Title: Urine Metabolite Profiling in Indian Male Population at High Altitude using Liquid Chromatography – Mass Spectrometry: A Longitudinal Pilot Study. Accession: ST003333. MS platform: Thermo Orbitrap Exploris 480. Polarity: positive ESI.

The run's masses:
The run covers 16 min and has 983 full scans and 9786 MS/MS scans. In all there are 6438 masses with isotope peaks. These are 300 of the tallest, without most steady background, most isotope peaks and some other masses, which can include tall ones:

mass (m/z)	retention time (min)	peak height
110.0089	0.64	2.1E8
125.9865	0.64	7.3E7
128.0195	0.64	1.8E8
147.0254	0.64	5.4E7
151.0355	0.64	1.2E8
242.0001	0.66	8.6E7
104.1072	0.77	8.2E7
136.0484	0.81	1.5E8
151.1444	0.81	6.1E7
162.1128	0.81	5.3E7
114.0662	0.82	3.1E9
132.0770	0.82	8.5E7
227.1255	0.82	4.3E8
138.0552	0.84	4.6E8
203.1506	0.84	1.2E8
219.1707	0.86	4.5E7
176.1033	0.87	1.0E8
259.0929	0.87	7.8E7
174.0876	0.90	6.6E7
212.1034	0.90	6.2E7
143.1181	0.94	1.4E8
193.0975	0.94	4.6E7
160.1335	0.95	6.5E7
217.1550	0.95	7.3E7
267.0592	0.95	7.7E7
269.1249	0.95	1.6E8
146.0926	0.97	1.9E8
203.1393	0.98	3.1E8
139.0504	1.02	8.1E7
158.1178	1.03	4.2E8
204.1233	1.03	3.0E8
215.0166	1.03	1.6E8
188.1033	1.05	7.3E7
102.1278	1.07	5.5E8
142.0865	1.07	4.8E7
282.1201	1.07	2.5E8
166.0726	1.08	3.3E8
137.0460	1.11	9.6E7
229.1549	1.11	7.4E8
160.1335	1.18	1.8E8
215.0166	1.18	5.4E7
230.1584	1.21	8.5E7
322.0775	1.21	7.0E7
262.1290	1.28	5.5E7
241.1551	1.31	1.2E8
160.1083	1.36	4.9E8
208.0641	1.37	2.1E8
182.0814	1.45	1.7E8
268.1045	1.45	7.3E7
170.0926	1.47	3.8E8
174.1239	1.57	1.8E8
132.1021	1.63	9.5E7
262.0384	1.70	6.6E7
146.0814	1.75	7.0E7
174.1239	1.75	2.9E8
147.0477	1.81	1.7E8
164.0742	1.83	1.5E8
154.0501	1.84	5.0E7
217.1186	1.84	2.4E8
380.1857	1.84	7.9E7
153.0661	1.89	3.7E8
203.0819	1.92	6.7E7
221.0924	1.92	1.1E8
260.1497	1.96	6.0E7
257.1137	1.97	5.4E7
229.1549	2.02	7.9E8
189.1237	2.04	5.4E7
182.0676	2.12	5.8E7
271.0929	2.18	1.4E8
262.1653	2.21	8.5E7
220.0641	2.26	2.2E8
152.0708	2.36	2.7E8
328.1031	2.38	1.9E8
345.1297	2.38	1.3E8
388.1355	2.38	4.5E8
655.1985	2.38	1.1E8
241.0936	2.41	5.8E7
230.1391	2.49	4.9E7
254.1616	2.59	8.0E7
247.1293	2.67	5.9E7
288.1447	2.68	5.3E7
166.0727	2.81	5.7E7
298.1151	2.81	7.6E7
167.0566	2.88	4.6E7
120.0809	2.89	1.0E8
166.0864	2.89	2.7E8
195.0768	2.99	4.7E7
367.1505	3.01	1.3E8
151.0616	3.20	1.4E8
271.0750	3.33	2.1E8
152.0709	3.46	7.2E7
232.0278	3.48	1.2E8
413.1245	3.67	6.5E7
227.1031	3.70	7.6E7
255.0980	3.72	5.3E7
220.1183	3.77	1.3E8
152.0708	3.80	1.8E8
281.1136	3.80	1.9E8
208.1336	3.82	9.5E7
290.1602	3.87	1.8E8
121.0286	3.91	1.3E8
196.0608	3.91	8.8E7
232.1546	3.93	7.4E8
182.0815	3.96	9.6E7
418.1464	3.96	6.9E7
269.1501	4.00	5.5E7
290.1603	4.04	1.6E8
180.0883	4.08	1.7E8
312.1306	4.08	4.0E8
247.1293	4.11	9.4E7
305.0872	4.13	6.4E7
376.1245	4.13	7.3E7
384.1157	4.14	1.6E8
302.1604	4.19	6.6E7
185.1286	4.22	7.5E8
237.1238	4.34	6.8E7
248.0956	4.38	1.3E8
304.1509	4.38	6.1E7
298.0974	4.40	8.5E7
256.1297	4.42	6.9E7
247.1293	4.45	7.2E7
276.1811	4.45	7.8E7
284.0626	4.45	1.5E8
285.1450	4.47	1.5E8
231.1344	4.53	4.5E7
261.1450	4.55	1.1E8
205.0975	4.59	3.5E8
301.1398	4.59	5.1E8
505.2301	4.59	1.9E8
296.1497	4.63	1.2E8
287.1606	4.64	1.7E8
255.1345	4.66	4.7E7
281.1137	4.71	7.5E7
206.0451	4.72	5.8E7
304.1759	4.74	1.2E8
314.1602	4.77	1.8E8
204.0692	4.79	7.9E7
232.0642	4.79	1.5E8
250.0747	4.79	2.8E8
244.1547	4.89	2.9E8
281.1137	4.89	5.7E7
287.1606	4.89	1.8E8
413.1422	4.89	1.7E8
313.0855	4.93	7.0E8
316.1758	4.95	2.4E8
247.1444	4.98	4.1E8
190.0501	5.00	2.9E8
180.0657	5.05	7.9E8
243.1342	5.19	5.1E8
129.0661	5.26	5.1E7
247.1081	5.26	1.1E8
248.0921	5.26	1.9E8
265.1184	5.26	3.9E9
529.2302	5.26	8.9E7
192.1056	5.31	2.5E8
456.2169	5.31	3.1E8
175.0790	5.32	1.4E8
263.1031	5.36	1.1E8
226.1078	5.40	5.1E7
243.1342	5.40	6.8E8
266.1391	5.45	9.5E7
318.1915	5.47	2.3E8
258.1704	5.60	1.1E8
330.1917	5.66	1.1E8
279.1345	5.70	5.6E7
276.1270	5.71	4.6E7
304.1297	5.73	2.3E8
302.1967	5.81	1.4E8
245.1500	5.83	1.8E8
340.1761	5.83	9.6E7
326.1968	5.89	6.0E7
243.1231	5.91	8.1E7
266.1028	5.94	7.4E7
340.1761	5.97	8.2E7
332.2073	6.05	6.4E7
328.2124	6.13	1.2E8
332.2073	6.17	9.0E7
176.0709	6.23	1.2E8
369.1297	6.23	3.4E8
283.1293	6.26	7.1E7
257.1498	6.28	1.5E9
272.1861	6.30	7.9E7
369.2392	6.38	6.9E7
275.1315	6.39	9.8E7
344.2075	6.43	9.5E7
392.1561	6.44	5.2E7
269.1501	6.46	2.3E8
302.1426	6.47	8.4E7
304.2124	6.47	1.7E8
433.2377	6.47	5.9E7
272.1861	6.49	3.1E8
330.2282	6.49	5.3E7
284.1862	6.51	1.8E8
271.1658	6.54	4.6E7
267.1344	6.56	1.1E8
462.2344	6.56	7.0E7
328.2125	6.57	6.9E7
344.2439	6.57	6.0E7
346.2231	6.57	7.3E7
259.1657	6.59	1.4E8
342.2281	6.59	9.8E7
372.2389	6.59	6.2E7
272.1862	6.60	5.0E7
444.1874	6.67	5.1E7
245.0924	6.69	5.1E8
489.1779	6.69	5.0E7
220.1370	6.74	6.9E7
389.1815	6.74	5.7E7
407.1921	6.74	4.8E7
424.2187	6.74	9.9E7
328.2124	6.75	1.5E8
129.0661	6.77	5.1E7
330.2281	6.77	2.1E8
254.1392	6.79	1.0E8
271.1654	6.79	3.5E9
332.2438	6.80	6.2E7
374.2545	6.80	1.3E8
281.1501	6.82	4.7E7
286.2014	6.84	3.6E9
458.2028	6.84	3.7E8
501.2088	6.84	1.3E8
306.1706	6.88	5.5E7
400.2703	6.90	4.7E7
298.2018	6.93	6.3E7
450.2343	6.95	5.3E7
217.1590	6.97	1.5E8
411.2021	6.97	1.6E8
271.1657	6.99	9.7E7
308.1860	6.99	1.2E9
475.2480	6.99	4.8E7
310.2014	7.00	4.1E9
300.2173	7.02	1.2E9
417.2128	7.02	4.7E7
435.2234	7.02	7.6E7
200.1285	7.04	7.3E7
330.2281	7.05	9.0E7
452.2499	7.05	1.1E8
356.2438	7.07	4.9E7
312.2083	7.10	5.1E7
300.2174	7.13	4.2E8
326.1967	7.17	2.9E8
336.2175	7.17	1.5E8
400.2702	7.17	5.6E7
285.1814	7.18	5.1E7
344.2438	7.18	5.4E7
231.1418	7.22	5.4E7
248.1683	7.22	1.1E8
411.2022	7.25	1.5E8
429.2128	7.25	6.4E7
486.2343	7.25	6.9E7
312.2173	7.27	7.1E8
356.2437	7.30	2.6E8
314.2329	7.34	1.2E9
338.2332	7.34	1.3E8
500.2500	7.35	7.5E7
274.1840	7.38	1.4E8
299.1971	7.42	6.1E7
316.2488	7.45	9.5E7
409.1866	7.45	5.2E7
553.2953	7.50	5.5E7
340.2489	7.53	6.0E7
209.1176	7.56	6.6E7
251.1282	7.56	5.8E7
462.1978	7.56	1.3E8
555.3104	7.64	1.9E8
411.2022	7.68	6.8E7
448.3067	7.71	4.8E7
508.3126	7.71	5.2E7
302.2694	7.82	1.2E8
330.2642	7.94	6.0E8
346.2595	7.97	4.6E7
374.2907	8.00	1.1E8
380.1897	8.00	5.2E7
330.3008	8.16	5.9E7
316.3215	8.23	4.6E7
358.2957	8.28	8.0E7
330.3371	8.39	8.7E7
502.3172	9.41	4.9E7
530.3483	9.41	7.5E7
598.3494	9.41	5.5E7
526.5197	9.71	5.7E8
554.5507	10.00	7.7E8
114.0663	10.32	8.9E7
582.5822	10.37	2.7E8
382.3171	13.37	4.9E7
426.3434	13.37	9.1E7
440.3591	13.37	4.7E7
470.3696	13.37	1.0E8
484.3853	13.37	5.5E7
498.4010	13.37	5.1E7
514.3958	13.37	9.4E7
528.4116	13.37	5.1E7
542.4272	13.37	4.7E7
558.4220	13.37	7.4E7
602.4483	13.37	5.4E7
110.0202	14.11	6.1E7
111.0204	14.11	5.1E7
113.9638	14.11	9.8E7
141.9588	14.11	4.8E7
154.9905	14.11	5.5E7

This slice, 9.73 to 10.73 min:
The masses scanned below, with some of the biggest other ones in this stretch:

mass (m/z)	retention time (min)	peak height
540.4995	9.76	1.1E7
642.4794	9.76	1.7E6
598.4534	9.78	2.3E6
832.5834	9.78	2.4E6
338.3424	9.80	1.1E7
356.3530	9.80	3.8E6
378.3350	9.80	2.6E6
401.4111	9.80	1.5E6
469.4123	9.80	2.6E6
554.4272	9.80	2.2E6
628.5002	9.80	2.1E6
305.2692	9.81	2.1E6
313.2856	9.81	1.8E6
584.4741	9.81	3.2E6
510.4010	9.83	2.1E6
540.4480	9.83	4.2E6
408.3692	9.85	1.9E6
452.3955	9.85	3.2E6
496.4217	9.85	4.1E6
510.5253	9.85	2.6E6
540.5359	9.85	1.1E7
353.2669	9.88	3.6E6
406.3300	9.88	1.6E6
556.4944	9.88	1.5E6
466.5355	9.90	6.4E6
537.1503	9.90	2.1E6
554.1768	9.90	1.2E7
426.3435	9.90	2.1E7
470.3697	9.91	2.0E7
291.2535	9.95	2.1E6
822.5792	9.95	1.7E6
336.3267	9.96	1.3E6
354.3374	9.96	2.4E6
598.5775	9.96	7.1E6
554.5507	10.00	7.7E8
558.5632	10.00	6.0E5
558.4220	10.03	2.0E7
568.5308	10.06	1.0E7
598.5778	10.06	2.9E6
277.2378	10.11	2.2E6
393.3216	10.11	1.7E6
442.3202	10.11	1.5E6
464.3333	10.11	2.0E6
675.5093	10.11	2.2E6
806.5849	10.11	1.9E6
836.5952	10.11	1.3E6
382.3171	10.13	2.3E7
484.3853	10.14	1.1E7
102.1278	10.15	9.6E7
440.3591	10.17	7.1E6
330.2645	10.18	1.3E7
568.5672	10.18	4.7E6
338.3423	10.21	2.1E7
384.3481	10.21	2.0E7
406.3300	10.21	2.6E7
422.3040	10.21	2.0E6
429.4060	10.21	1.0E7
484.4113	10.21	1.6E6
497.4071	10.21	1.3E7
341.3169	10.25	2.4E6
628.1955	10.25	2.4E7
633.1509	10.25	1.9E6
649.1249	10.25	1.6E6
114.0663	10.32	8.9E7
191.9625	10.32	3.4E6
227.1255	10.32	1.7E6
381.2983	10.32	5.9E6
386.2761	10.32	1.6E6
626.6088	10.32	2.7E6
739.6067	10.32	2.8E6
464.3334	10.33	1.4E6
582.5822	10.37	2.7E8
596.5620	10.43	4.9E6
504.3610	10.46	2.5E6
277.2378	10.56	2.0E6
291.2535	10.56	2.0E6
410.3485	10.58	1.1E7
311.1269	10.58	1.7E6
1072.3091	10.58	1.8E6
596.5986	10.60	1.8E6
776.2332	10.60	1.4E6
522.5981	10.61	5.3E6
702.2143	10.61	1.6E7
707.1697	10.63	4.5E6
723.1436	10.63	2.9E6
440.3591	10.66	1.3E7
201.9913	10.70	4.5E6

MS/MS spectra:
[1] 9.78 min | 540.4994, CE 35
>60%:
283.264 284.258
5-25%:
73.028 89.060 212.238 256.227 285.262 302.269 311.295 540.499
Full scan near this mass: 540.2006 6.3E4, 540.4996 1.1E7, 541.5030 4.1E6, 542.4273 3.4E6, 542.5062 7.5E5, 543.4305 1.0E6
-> The ion is C33H66NO4+.
Annotated peaks:
- 73.028: C3H5O2+
- 212.238: C14H30N+
- 256.227: C15H30NO2+
- 283.264: C18H35O2+
- 284.258: C17H34NO2+
- 302.269: C17H36NO3+
- 311.295: C20H39O2+
- 540.499: precursor

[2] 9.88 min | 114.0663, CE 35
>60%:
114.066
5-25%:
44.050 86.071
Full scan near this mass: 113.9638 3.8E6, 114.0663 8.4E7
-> [M+H]+ of C4H7N3O, probably Creatinine, CN1CC(=O)NC1=N.
Ranked candidates for C4H7N3O [M+H]+:
- Creatinine, CN1CC(=O)NC1=N 0.85
- none of these 0.15
Annotated peaks:
- 44.050: C2H6N+ (loss of C2H2N2O)
- 86.071: C3H8N3+ (loss of CO)
- 114.066: precursor

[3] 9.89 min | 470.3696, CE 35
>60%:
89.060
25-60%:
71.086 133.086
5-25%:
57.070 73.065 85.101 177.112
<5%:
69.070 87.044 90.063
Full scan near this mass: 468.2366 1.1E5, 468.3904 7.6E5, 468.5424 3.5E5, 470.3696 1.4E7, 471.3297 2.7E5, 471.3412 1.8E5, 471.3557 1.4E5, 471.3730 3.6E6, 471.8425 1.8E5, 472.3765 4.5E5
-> Tentatively CCCCCCCCCOCCOCCOCCOCCOCCOCCOCCO or a related isomer (C23H48O8, [M+NH4]+).
Ranked candidates for C23H48O8 [M+NH4]+:
- CCCCCCCCCOCCOCCOCCOCCOCCOCCOCCO 0.41
- CCC(C)CCCCCOCCOCCOCCOCCOCCOCCOCCO (in silico) 0.03
- CC(C)CCCCCCOCCOCCOCCOCCOCCOCCOCCO (in silico) 0.03
- none of these 0.53
Annotated peaks:
- 57.070: C4H9+
- 69.070: C5H9+
- 71.086: C5H11+
- 73.065: C4H9O+
- 85.101: C6H13+
- 89.060: C4H9O2+
- 133.086: C6H13O3+
- 177.112: C8H17O4+

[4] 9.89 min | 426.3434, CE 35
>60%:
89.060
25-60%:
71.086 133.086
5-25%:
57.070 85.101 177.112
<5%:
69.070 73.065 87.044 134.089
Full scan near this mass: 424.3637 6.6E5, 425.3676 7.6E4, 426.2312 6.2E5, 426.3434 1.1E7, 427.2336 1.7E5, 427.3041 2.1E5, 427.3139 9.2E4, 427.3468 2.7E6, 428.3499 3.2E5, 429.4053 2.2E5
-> Tentatively CCCCCCCCCOCCOCCOCCOCCOCCOCCO or a related isomer (C21H44O7, [M+NH4]+).
Ranked candidates for C21H44O7 [M+NH4]+:
- CCCCCCCCCOCCOCCOCCOCCOCCOCCO 0.37
- CC(C)CCCCCCOCCOCCOCCOCCOCCOCCO (in silico) 0.04
- none of these 0.59
Annotated peaks:
- 57.070: C4H9+
- 71.086: C5H11+
- 85.101: C6H13+
- 89.060: C4H9O2+
- 133.086: C6H13O3+
- 177.112: C8H17O4+

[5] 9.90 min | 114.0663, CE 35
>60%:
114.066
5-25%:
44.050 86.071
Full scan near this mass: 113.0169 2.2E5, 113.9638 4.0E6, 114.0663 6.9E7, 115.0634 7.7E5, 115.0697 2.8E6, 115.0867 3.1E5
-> [M+H]+ of C4H7N3O, probably Creatinine, CN1CC(=O)NC1=N.
Ranked candidates for C4H7N3O [M+H]+:
- Creatinine, CN1CC(=O)NC1=N 0.84
- none of these 0.16
Annotated peaks:
- 44.050: C2H6N+ (loss of C2H2N2O)
- 86.071: C3H8N3+ (loss of CO)
- 114.066: precursor

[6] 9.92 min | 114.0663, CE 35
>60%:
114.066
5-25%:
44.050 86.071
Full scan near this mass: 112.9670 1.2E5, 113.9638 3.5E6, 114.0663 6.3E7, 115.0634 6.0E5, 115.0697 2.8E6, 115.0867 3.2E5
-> [M+H]+ of C4H7N3O, probably Creatinine, CN1CC(=O)NC1=N.
Ranked candidates for C4H7N3O [M+H]+:
- Creatinine, CN1CC(=O)NC1=N 0.85
- none of these 0.15
Annotated peaks:
- 44.050: C2H6N+ (loss of C2H2N2O)
- 86.071: C3H8N3+ (loss of CO)
- 114.066: precursor

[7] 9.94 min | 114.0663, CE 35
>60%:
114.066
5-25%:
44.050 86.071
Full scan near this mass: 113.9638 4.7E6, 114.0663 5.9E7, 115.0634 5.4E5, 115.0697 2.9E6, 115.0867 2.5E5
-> [M+H]+ of C4H7N3O, probably Creatinine, CN1CC(=O)NC1=N.
Ranked candidates for C4H7N3O [M+H]+:
- Creatinine, CN1CC(=O)NC1=N 0.85
- none of these 0.15
Annotated peaks:
- 44.050: C2H6N+ (loss of C2H2N2O)
- 86.071: C3H8N3+ (loss of CO)
- 114.066: precursor

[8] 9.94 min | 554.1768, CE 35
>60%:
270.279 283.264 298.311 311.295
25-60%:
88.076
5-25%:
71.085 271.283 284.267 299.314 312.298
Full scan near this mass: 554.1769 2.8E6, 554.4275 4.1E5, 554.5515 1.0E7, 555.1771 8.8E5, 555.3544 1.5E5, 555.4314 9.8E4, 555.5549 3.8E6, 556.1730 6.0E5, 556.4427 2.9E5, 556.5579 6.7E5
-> Likely siloxane background ion. This scan alone may not settle the call. The spectrum may be mixed.

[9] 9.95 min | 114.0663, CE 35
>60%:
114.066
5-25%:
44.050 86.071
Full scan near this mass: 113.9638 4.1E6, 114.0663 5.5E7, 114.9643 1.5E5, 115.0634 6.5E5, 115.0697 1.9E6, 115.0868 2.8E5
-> [M+H]+ of C4H7N3O, probably Creatinine, CN1CC(=O)NC1=N.
Ranked candidates for C4H7N3O [M+H]+:
- Creatinine, CN1CC(=O)NC1=N 0.85
- none of these 0.15
Annotated peaks:
- 44.050: C2H6N+ (loss of C2H2N2O)
- 86.071: C3H8N3+ (loss of CO)
- 114.066: precursor

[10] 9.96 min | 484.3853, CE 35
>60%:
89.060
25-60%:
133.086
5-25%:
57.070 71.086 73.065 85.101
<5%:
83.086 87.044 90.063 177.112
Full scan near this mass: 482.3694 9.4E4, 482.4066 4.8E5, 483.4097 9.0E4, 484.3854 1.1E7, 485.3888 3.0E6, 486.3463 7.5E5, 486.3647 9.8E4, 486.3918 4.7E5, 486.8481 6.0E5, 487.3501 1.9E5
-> Tentatively CCCCCCCCCCOCCOCCOCCOCCOCCOCCOCCO or a related isomer (C24H50O8, [M+NH4]+).
Ranked candidates for C24H50O8 [M+NH4]+:
- CCCCCCCCCCOCCOCCOCCOCCOCCOCCOCCO 0.39
- none of these 0.61
Annotated peaks:
- 57.070: C4H9+
- 71.086: C5H11+
- 73.065: C4H9O+
- 85.101: C6H13+
- 87.044: C4H7O2+
- 89.060: C4H9O2+
- 133.086: C6H13O3+
- 177.112: C8H17O4+

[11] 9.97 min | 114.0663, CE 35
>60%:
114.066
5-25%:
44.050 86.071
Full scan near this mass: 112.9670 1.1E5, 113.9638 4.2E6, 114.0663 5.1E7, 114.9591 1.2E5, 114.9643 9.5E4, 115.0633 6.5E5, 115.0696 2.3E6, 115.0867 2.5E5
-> [M+H]+ of C4H7N3O, probably Creatinine, CN1CC(=O)NC1=N.
Ranked candidates for C4H7N3O [M+H]+:
- Creatinine, CN1CC(=O)NC1=N 0.85
- none of these 0.15
Annotated peaks:
- 44.050: C2H6N+ (loss of C2H2N2O)
- 86.071: C3H8N3+ (loss of CO)
- 114.066: precursor

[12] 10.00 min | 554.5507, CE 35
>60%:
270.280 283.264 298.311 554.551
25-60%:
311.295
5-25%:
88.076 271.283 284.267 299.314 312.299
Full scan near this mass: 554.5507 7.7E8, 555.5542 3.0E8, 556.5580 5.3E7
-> Ion formula probably C35H72NO3+. This scan alone may not settle the call.
Annotated peaks:
- 270.280: C17H36NO+
- 283.264: C18H35O2+
- 298.311: C19H40NO+
- 311.295: C20H39O2+
- 554.551: precursor

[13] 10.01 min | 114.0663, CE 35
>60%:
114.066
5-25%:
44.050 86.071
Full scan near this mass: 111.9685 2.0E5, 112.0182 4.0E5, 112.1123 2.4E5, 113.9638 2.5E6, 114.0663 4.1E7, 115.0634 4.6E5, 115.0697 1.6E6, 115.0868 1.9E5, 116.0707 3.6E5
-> [M+H]+ of C4H7N3O, probably Creatinine, CN1CC(=O)NC1=N.
Ranked candidates for C4H7N3O [M+H]+:
- Creatinine, CN1CC(=O)NC1=N 0.85
- none of these 0.15
Annotated peaks:
- 44.050: C2H6N+ (loss of C2H2N2O)
- 86.071: C3H8N3+ (loss of CO)
- 114.066: precursor

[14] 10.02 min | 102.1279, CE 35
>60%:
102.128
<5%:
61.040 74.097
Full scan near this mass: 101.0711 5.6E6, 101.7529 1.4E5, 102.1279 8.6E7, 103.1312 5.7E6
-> Likely formula C6H15N ([M+H]+, ion C6H16N+). Likely class: Organonitrogen compounds. This scan alone may not settle the call.
Ranked candidates for C6H15N [M+H]+:
- Triethylamine, CCN(CC)CC 0.37
- hexylamine, CCCCCCN 0.12
- 1,3-Dimethylbutylamine, CC(C)CC(C)N 0.03
- none of these 0.48
Annotated peaks:
- 74.097: C4H12N+ (loss of C2H4)
- 102.128: precursor

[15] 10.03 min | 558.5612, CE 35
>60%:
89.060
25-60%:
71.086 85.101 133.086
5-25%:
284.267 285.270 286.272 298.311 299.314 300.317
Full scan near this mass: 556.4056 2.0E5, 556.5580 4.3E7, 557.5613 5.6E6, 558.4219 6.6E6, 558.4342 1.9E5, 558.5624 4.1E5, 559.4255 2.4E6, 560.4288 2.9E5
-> Low-mass fragments fit 133.086 C6H13O3+, 89.060 C4H9O2+, 85.101 C6H13+, 71.086 C5H11+. The spectrum may be mixed.

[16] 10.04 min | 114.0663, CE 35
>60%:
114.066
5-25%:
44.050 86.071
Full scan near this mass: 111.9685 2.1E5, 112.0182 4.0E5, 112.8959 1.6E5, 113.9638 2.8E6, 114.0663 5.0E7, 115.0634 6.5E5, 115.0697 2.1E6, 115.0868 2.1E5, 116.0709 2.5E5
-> [M+H]+ of C4H7N3O, probably Creatinine, CN1CC(=O)NC1=N.
Ranked candidates for C4H7N3O [M+H]+:
- Creatinine, CN1CC(=O)NC1=N 0.84
- none of these 0.16
Annotated peaks:
- 44.050: C2H6N+ (loss of C2H2N2O)
- 86.071: C3H8N3+ (loss of CO)
- 114.066: precursor

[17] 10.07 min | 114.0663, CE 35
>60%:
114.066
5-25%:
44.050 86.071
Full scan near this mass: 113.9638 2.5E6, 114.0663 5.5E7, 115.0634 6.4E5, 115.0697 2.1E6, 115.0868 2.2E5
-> [M+H]+ of C4H7N3O, probably Creatinine, CN1CC(=O)NC1=N.
Ranked candidates for C4H7N3O [M+H]+:
- Creatinine, CN1CC(=O)NC1=N 0.85
- none of these 0.15
Annotated peaks:
- 44.050: C2H6N+ (loss of C2H2N2O)
- 86.071: C3H8N3+ (loss of CO)
- 114.066: precursor

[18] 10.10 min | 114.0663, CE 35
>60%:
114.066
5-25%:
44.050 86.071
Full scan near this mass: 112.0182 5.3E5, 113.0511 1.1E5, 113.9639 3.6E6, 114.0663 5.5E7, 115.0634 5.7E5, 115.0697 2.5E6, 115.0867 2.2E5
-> [M+H]+ of C4H7N3O, probably Creatinine, CN1CC(=O)NC1=N.
Ranked candidates for C4H7N3O [M+H]+:
- Creatinine, CN1CC(=O)NC1=N 0.85
- none of these 0.15
Annotated peaks:
- 44.050: C2H6N+ (loss of C2H2N2O)
- 86.071: C3H8N3+ (loss of CO)
- 114.066: precursor

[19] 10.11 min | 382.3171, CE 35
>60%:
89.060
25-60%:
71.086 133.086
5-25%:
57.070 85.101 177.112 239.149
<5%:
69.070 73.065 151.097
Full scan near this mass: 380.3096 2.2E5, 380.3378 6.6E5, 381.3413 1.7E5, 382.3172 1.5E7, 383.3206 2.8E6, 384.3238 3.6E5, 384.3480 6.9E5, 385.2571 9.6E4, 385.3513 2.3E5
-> Tentatively 3,6,9,12,15-Pentaoxatetracosan-1-ol, CCCCCCCCCOCCOCCOCCOCCOCCO or a related isomer (C19H40O6, [M+NH4]+). Likely class: Organooxygen compounds.
Ranked candidates for C19H40O6 [M+NH4]+:
- 3,6,9,12,15-Pentaoxatetracosan-1-ol, CCCCCCCCCOCCOCCOCCOCCOCCO 0.37
- CCC(C)CCCCCOCCOCCOCCOCCOCCO 0.07
- CCCCCCC(C)COCCOCCOCCOCCOCCO 0.07
- CCCC(C)CCCCOCCOCCOCCOCCOCCO 0.05
- CCCCCC(C)CCOCCOCCOCCOCCOCCO 0.05
- none of these 0.39
Annotated peaks:
- 57.070: C4H9+
- 71.086: C5H11+
- 85.101: C6H13+
- 89.060: C4H9O2+
- 133.086: C6H13O3+
- 177.112: C8H17O4+
- 239.149: C10H23O6+ (loss of C9H21N)

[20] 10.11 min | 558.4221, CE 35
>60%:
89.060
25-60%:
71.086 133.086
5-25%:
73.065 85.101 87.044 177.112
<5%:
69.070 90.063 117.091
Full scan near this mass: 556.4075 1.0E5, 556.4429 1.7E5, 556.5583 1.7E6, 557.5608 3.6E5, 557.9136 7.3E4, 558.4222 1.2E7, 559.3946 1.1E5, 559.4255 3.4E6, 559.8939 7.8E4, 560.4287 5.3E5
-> [M+NH4]+ of C27H56O10; best candidate, uncertain: CCCCCCCCCOCCOCCOCCOCCOCCOCCOCCOCCOCCO.
Ranked candidates for C27H56O10 [M+NH4]+:
- CCCCCCCCCOCCOCCOCCOCCOCCOCCOCCOCCOCCO 0.56
- none of these 0.44
Annotated peaks:
- 71.086: C5H11+
- 73.065: C4H9O+
- 85.101: C6H13+
- 87.044: C4H7O2+
- 89.060: C4H9O2+
- 117.091: C6H13O2+
- 133.086: C6H13O3+
- 177.112: C8H17O4+

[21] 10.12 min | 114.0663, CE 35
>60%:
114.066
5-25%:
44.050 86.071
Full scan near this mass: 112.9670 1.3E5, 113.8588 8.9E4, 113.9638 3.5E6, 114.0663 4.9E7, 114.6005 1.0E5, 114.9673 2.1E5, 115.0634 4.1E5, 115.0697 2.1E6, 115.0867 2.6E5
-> [M+H]+ of C4H7N3O, probably Creatinine, CN1CC(=O)NC1=N.
Ranked candidates for C4H7N3O [M+H]+:
- Creatinine, CN1CC(=O)NC1=N 0.85
- none of these 0.15
Annotated peaks:
- 44.050: C2H6N+ (loss of C2H2N2O)
- 86.071: C3H8N3+ (loss of CO)
- 114.066: precursor

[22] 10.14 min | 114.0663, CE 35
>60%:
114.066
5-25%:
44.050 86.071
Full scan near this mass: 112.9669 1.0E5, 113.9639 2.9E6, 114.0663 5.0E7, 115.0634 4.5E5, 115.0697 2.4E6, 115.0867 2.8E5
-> [M+H]+ of C4H7N3O, probably Creatinine, CN1CC(=O)NC1=N.
Ranked candidates for C4H7N3O [M+H]+:
- Creatinine, CN1CC(=O)NC1=N 0.85
- none of these 0.15
Annotated peaks:
- 44.050: C2H6N+ (loss of C2H2N2O)
- 86.071: C3H8N3+ (loss of CO)
- 114.066: precursor

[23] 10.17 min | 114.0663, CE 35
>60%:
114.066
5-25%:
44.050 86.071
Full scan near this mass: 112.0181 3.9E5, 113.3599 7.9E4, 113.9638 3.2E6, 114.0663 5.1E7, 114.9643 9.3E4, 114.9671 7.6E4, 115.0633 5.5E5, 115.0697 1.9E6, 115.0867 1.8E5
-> [M+H]+ of C4H7N3O, probably Creatinine, CN1CC(=O)NC1=N.
Ranked candidates for C4H7N3O [M+H]+:
- Creatinine, CN1CC(=O)NC1=N 0.85
- none of these 0.15
Annotated peaks:
- 44.050: C2H6N+ (loss of C2H2N2O)
- 86.071: C3H8N3+ (loss of CO)
- 114.066: precursor

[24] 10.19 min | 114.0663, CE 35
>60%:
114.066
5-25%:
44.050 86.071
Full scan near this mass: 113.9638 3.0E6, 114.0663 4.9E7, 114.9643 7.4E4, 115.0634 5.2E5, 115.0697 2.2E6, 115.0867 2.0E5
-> [M+H]+ of C4H7N3O, probably Creatinine, CN1CC(=O)NC1=N. This scan alone may not settle the call.
Ranked candidates for C4H7N3O [M+H]+:
- Creatinine, CN1CC(=O)NC1=N 0.80
- none of these 0.20
Annotated peaks:
- 44.050: C2H6N+ (loss of C2H2N2O)
- 86.071: C3H8N3+ (loss of CO)
- 114.066: precursor

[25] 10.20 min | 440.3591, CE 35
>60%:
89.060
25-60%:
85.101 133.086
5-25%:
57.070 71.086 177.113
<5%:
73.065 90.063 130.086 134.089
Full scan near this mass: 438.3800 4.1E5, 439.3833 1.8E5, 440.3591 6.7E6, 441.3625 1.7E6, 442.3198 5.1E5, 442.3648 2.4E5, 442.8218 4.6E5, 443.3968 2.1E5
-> Tentatively CCCCCCCCCCOCCOCCOCCOCCOCCOCCO or a related isomer (C22H46O7, [M+NH4]+). Likely class: Organooxygen compounds.
Ranked candidates for C22H46O7 [M+NH4]+:
- CCCCCCCCCCOCCOCCOCCOCCOCCOCCO 0.47
- CC(C)CCCCCCCOCCOCCOCCOCCOCCOCCO 0.06
- none of these 0.47
Annotated peaks:
- 57.070: C4H9+
- 71.086: C5H11+
- 73.065: C4H9O+
- 85.101: C6H13+
- 89.060: C4H9O2+
- 133.086: C6H13O3+
- 177.113: C8H17O4+

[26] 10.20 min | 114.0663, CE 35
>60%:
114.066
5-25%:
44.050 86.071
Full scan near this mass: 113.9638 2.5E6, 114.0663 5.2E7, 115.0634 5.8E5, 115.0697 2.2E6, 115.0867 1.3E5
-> [M+H]+ of C4H7N3O, probably Creatinine, CN1CC(=O)NC1=N.
Ranked candidates for C4H7N3O [M+H]+:
- Creatinine, CN1CC(=O)NC1=N 0.85
- none of these 0.15
Annotated peaks:
- 44.050: C2H6N+ (loss of C2H2N2O)
- 86.071: C3H8N3+ (loss of CO)
- 114.066: precursor

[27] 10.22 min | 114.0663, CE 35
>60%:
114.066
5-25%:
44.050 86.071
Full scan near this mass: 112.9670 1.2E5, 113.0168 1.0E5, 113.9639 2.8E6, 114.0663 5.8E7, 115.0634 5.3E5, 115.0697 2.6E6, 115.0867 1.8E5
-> [M+H]+ of C4H7N3O, probably Creatinine, CN1CC(=O)NC1=N.
Ranked candidates for C4H7N3O [M+H]+:
- Creatinine, CN1CC(=O)NC1=N 0.85
- none of these 0.15
Annotated peaks:
- 44.050: C2H6N+ (loss of C2H2N2O)
- 86.071: C3H8N3+ (loss of CO)
- 114.066: precursor

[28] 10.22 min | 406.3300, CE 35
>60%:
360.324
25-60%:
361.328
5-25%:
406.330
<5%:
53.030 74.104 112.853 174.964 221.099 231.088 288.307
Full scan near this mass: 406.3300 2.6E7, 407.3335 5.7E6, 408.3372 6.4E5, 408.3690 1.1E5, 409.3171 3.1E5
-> Ion formula probably C23H45NNaO3+. This scan alone may not settle the call.
Ranked candidates for C23H45NO3 [M+Na]+:
- Serinolamide A, CCCCCCCCCCCCCC=CCCC(=O)N(C)C(CO)COC 0.15
- 11-(dodecanoylamino)undecanoic acid, CCCCCCCCCCCC(=O)NCCCCCCCCCCC(=O)O 0.03
- none of these 0.82
Annotated peaks:
- 360.324: C22H43NNaO+ (loss of CH2O2)
- 406.330: precursor

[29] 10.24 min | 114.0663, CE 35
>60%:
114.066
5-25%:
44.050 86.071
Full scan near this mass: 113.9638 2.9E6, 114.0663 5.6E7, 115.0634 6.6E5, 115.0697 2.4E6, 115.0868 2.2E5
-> [M+H]+ of C4H7N3O, probably Creatinine, CN1CC(=O)NC1=N.
Ranked candidates for C4H7N3O [M+H]+:
- Creatinine, CN1CC(=O)NC1=N 0.85
- none of these 0.15
Annotated peaks:
- 44.050: C2H6N+ (loss of C2H2N2O)
- 86.071: C3H8N3+ (loss of CO)
- 114.066: precursor

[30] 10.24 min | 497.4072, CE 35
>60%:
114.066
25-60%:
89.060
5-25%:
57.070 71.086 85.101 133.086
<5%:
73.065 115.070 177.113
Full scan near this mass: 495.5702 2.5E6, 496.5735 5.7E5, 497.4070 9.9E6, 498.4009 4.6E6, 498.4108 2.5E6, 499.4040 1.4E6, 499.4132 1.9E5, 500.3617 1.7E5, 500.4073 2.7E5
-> Low-mass fragments fit 133.086 C6H13O3+, 114.066 C4H8N3O+, 89.060 C4H9O2+, 85.101 C6H13+, 71.086 C5H11+, 57.070 C4H9+.

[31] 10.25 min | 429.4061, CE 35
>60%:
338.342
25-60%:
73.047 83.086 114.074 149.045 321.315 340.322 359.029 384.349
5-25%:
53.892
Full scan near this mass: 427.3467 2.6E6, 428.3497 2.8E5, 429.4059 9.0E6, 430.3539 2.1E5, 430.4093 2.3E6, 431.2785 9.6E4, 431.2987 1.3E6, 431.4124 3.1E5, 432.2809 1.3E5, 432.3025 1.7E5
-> The ion is C25H53N2O3+. This scan alone may not settle the call.

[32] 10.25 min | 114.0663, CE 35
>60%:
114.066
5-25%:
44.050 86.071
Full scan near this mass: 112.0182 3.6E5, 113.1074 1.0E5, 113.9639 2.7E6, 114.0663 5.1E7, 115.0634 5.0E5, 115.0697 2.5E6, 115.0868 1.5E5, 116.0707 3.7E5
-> [M+H]+ of C4H7N3O, probably Creatinine, CN1CC(=O)NC1=N.
Ranked candidates for C4H7N3O [M+H]+:
- Creatinine, CN1CC(=O)NC1=N 0.85
- none of these 0.15
Annotated peaks:
- 44.050: C2H6N+ (loss of C2H2N2O)
- 86.071: C3H8N3+ (loss of CO)
- 114.066: precursor

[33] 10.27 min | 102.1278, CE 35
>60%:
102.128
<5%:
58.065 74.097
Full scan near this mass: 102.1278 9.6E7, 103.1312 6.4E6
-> Likely formula C6H15N ([M+H]+, ion C6H16N+).
Ranked candidates for C6H15N [M+H]+:
- Triethylamine, CCN(CC)CC 0.49
- none of these 0.51
Annotated peaks:
- 58.065: C3H8N+ (loss of C3H8)
- 74.097: C4H12N+ (loss of C2H4)
- 102.128: precursor

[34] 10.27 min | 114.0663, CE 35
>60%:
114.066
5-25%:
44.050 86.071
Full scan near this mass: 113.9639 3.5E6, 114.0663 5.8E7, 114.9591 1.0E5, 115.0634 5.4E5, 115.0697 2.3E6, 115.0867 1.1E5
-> [M+H]+ of C4H7N3O, probably Creatinine, CN1CC(=O)NC1=N.
Ranked candidates for C4H7N3O [M+H]+:
- Creatinine, CN1CC(=O)NC1=N 0.85
- none of these 0.15
Annotated peaks:
- 44.050: C2H6N+ (loss of C2H2N2O)
- 86.071: C3H8N3+ (loss of CO)
- 114.066: precursor

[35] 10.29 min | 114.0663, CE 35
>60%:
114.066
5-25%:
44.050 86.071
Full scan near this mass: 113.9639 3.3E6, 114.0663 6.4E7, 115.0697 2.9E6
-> [M+H]+ of C4H7N3O, probably Creatinine, CN1CC(=O)NC1=N.
Ranked candidates for C4H7N3O [M+H]+:
- Creatinine, CN1CC(=O)NC1=N 0.85
- none of these 0.15
Annotated peaks:
- 44.050: C2H6N+ (loss of C2H2N2O)
- 86.071: C3H8N3+ (loss of CO)
- 114.066: precursor

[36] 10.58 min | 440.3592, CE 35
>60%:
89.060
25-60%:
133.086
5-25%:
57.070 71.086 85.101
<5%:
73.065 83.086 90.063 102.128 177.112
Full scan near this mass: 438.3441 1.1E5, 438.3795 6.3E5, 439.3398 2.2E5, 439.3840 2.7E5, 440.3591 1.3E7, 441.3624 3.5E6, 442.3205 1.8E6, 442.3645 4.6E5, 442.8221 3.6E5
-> Tentatively CCCCCCCCCCOCCOCCOCCOCCOCCOCCO or a related isomer (C22H46O7, [M+NH4]+).
Ranked candidates for C22H46O7 [M+NH4]+:
- CCCCCCCCCCOCCOCCOCCOCCOCCOCCO 0.47
- CC(C)CCCCCCCOCCOCCOCCOCCOCCOCCO 0.06
- none of these 0.47
Annotated peaks:
- 57.070: C4H9+
- 71.086: C5H11+
- 85.101: C6H13+
- 89.060: C4H9O2+
- 133.086: C6H13O3+
- 177.112: C8H17O4+

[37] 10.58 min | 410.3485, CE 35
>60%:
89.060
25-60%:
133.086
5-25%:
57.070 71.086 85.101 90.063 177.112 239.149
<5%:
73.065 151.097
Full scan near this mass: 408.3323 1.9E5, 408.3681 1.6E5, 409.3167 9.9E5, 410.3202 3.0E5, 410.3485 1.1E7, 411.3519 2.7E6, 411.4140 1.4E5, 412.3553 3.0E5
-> Tentatively 2-[2-[2-[2-(2-undecoxyethoxy)ethoxy]ethoxy]ethoxy]ethanol, CCCCCCCCCCCOCCOCCOCCOCCOCCO or a related isomer (C21H44O6, [M+NH4]+).
Annotated peaks:
- 57.070: C4H9+
- 71.086: C5H11+
- 85.101: C6H13+
- 239.149: C10H23O6+ (loss of C11H25N)

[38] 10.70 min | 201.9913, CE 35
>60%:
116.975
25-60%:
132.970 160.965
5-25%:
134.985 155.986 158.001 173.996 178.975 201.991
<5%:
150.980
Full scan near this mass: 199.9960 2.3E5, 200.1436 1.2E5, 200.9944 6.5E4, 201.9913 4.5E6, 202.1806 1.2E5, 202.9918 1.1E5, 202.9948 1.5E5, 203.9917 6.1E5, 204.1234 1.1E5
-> Likely inorganic or metal-containing ion.

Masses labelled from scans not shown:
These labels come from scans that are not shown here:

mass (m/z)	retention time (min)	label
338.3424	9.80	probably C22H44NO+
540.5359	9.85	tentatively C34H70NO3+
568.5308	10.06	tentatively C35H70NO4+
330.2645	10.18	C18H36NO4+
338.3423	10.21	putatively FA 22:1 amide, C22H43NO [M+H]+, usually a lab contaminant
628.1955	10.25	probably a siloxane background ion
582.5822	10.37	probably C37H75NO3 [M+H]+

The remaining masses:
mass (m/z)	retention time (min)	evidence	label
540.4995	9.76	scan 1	C33H66NO4+
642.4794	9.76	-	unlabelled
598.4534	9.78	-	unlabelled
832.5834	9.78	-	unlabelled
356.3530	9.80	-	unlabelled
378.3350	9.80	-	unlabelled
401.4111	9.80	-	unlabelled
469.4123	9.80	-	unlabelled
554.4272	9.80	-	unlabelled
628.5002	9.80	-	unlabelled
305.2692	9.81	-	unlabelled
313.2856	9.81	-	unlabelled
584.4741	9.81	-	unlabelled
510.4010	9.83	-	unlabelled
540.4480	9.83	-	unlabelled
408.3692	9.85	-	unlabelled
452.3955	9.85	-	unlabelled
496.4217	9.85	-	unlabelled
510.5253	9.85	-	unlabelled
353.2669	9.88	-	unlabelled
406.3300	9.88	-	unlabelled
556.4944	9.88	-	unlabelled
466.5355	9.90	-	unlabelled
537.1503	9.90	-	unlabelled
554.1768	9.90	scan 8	probably a siloxane background ion
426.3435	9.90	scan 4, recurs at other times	tentatively CCCCCCCCCOCCOCCOCCOCCOCCOCCO or an isomer, C21H44O7 [M+NH4]+, usually a lab contaminant (perhaps background, or a peak's tail)
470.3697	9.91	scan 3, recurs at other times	tentatively CCCCCCCCCOCCOCCOCCOCCOCCOCCOCCO or an isomer, C23H48O8 [M+NH4]+, usually a lab contaminant (perhaps background, or a peak's tail)
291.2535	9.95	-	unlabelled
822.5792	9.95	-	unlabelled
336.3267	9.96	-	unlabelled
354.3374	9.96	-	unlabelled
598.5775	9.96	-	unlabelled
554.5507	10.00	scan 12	tentatively C35H72NO3+
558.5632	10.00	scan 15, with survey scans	probably an isotope peak of 554.5507
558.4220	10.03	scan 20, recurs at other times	tentatively CCCCCCCCCOCCOCCOCCOCCOCCOCCOCCOCCOCCO, C27H56O10 [M+NH4]+, usually a lab contaminant (perhaps background, or a peak's tail)
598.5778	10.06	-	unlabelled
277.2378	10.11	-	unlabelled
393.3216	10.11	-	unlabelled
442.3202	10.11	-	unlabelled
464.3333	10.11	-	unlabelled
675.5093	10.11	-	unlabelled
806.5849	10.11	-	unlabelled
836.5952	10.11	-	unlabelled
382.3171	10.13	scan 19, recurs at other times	tentatively 3,6,9,12,15-Pentaoxatetracosan-1-ol or an isomer, C19H40O6 [M+NH4]+, usually a lab contaminant (perhaps background, or a peak's tail)
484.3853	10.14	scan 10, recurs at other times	tentatively CCCCCCCCCCOCCOCCOCCOCCOCCOCCOCCO or an isomer, C24H50O8 [M+NH4]+, usually a lab contaminant (perhaps background, or a peak's tail)
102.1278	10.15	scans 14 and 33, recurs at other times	probably C6H15N [M+H]+ (perhaps background, or a peak's tail)
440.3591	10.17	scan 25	tentatively CCCCCCCCCCOCCOCCOCCOCCOCCOCCO or an isomer, C22H46O7 [M+NH4]+, usually a lab contaminant
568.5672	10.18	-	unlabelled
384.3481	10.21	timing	probably [M+H]+ of the molecule that gives 406.3300 (tentatively C23H45NO3)
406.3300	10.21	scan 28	tentatively C23H45NNaO3+, which with 384.3481 and 422.3040 fits [M+Na]+ of C23H45NO3
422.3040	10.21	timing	probably [M+K]+ of the molecule that gives 406.3300 (tentatively C23H45NO3)
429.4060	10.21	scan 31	probably C25H53N2O3+
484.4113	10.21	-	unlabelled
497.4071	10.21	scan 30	unlabelled
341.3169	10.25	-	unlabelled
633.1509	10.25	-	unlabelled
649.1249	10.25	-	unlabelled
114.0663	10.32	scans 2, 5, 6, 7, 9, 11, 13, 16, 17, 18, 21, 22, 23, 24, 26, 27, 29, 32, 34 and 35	likely Creatinine, C4H7N3O [M+H]+
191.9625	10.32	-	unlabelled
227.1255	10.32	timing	probably [2M+H]+ of the molecule that gives 114.0663 (likely Creatinine)
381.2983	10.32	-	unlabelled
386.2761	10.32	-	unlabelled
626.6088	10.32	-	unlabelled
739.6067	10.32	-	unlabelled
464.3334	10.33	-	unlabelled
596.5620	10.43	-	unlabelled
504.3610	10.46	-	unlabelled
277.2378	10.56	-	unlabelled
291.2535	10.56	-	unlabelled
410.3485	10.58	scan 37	tentatively 2-[2-[2-[2-(2-undecoxyethoxy)ethoxy]ethoxy]ethoxy]ethanol or an isomer, C21H44O6 [M+NH4]+, usually a lab contaminant
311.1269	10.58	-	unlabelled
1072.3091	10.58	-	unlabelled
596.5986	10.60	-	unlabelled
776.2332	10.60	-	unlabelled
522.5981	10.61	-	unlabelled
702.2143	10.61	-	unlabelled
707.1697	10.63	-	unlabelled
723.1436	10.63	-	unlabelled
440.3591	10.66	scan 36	tentatively CCCCCCCCCCOCCOCCOCCOCCOCCOCCO or an isomer, C22H46O7 [M+NH4]+, usually a lab contaminant
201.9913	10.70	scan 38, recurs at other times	probably an inorganic or metal-containing ion (perhaps background, or a peak's tail)

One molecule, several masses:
- At 10.21 min, 3 masses probably come from one molecule, C23H45NO3: 406.3300 [M+Na]+, 384.3481 [M+H]+ and 422.3040 [M+K]+.
- At 10.32 min, 2 masses probably come from one molecule, likely Creatinine (C4H7N3O): 114.0663 [M+H]+ and 227.1255 [2M+H]+.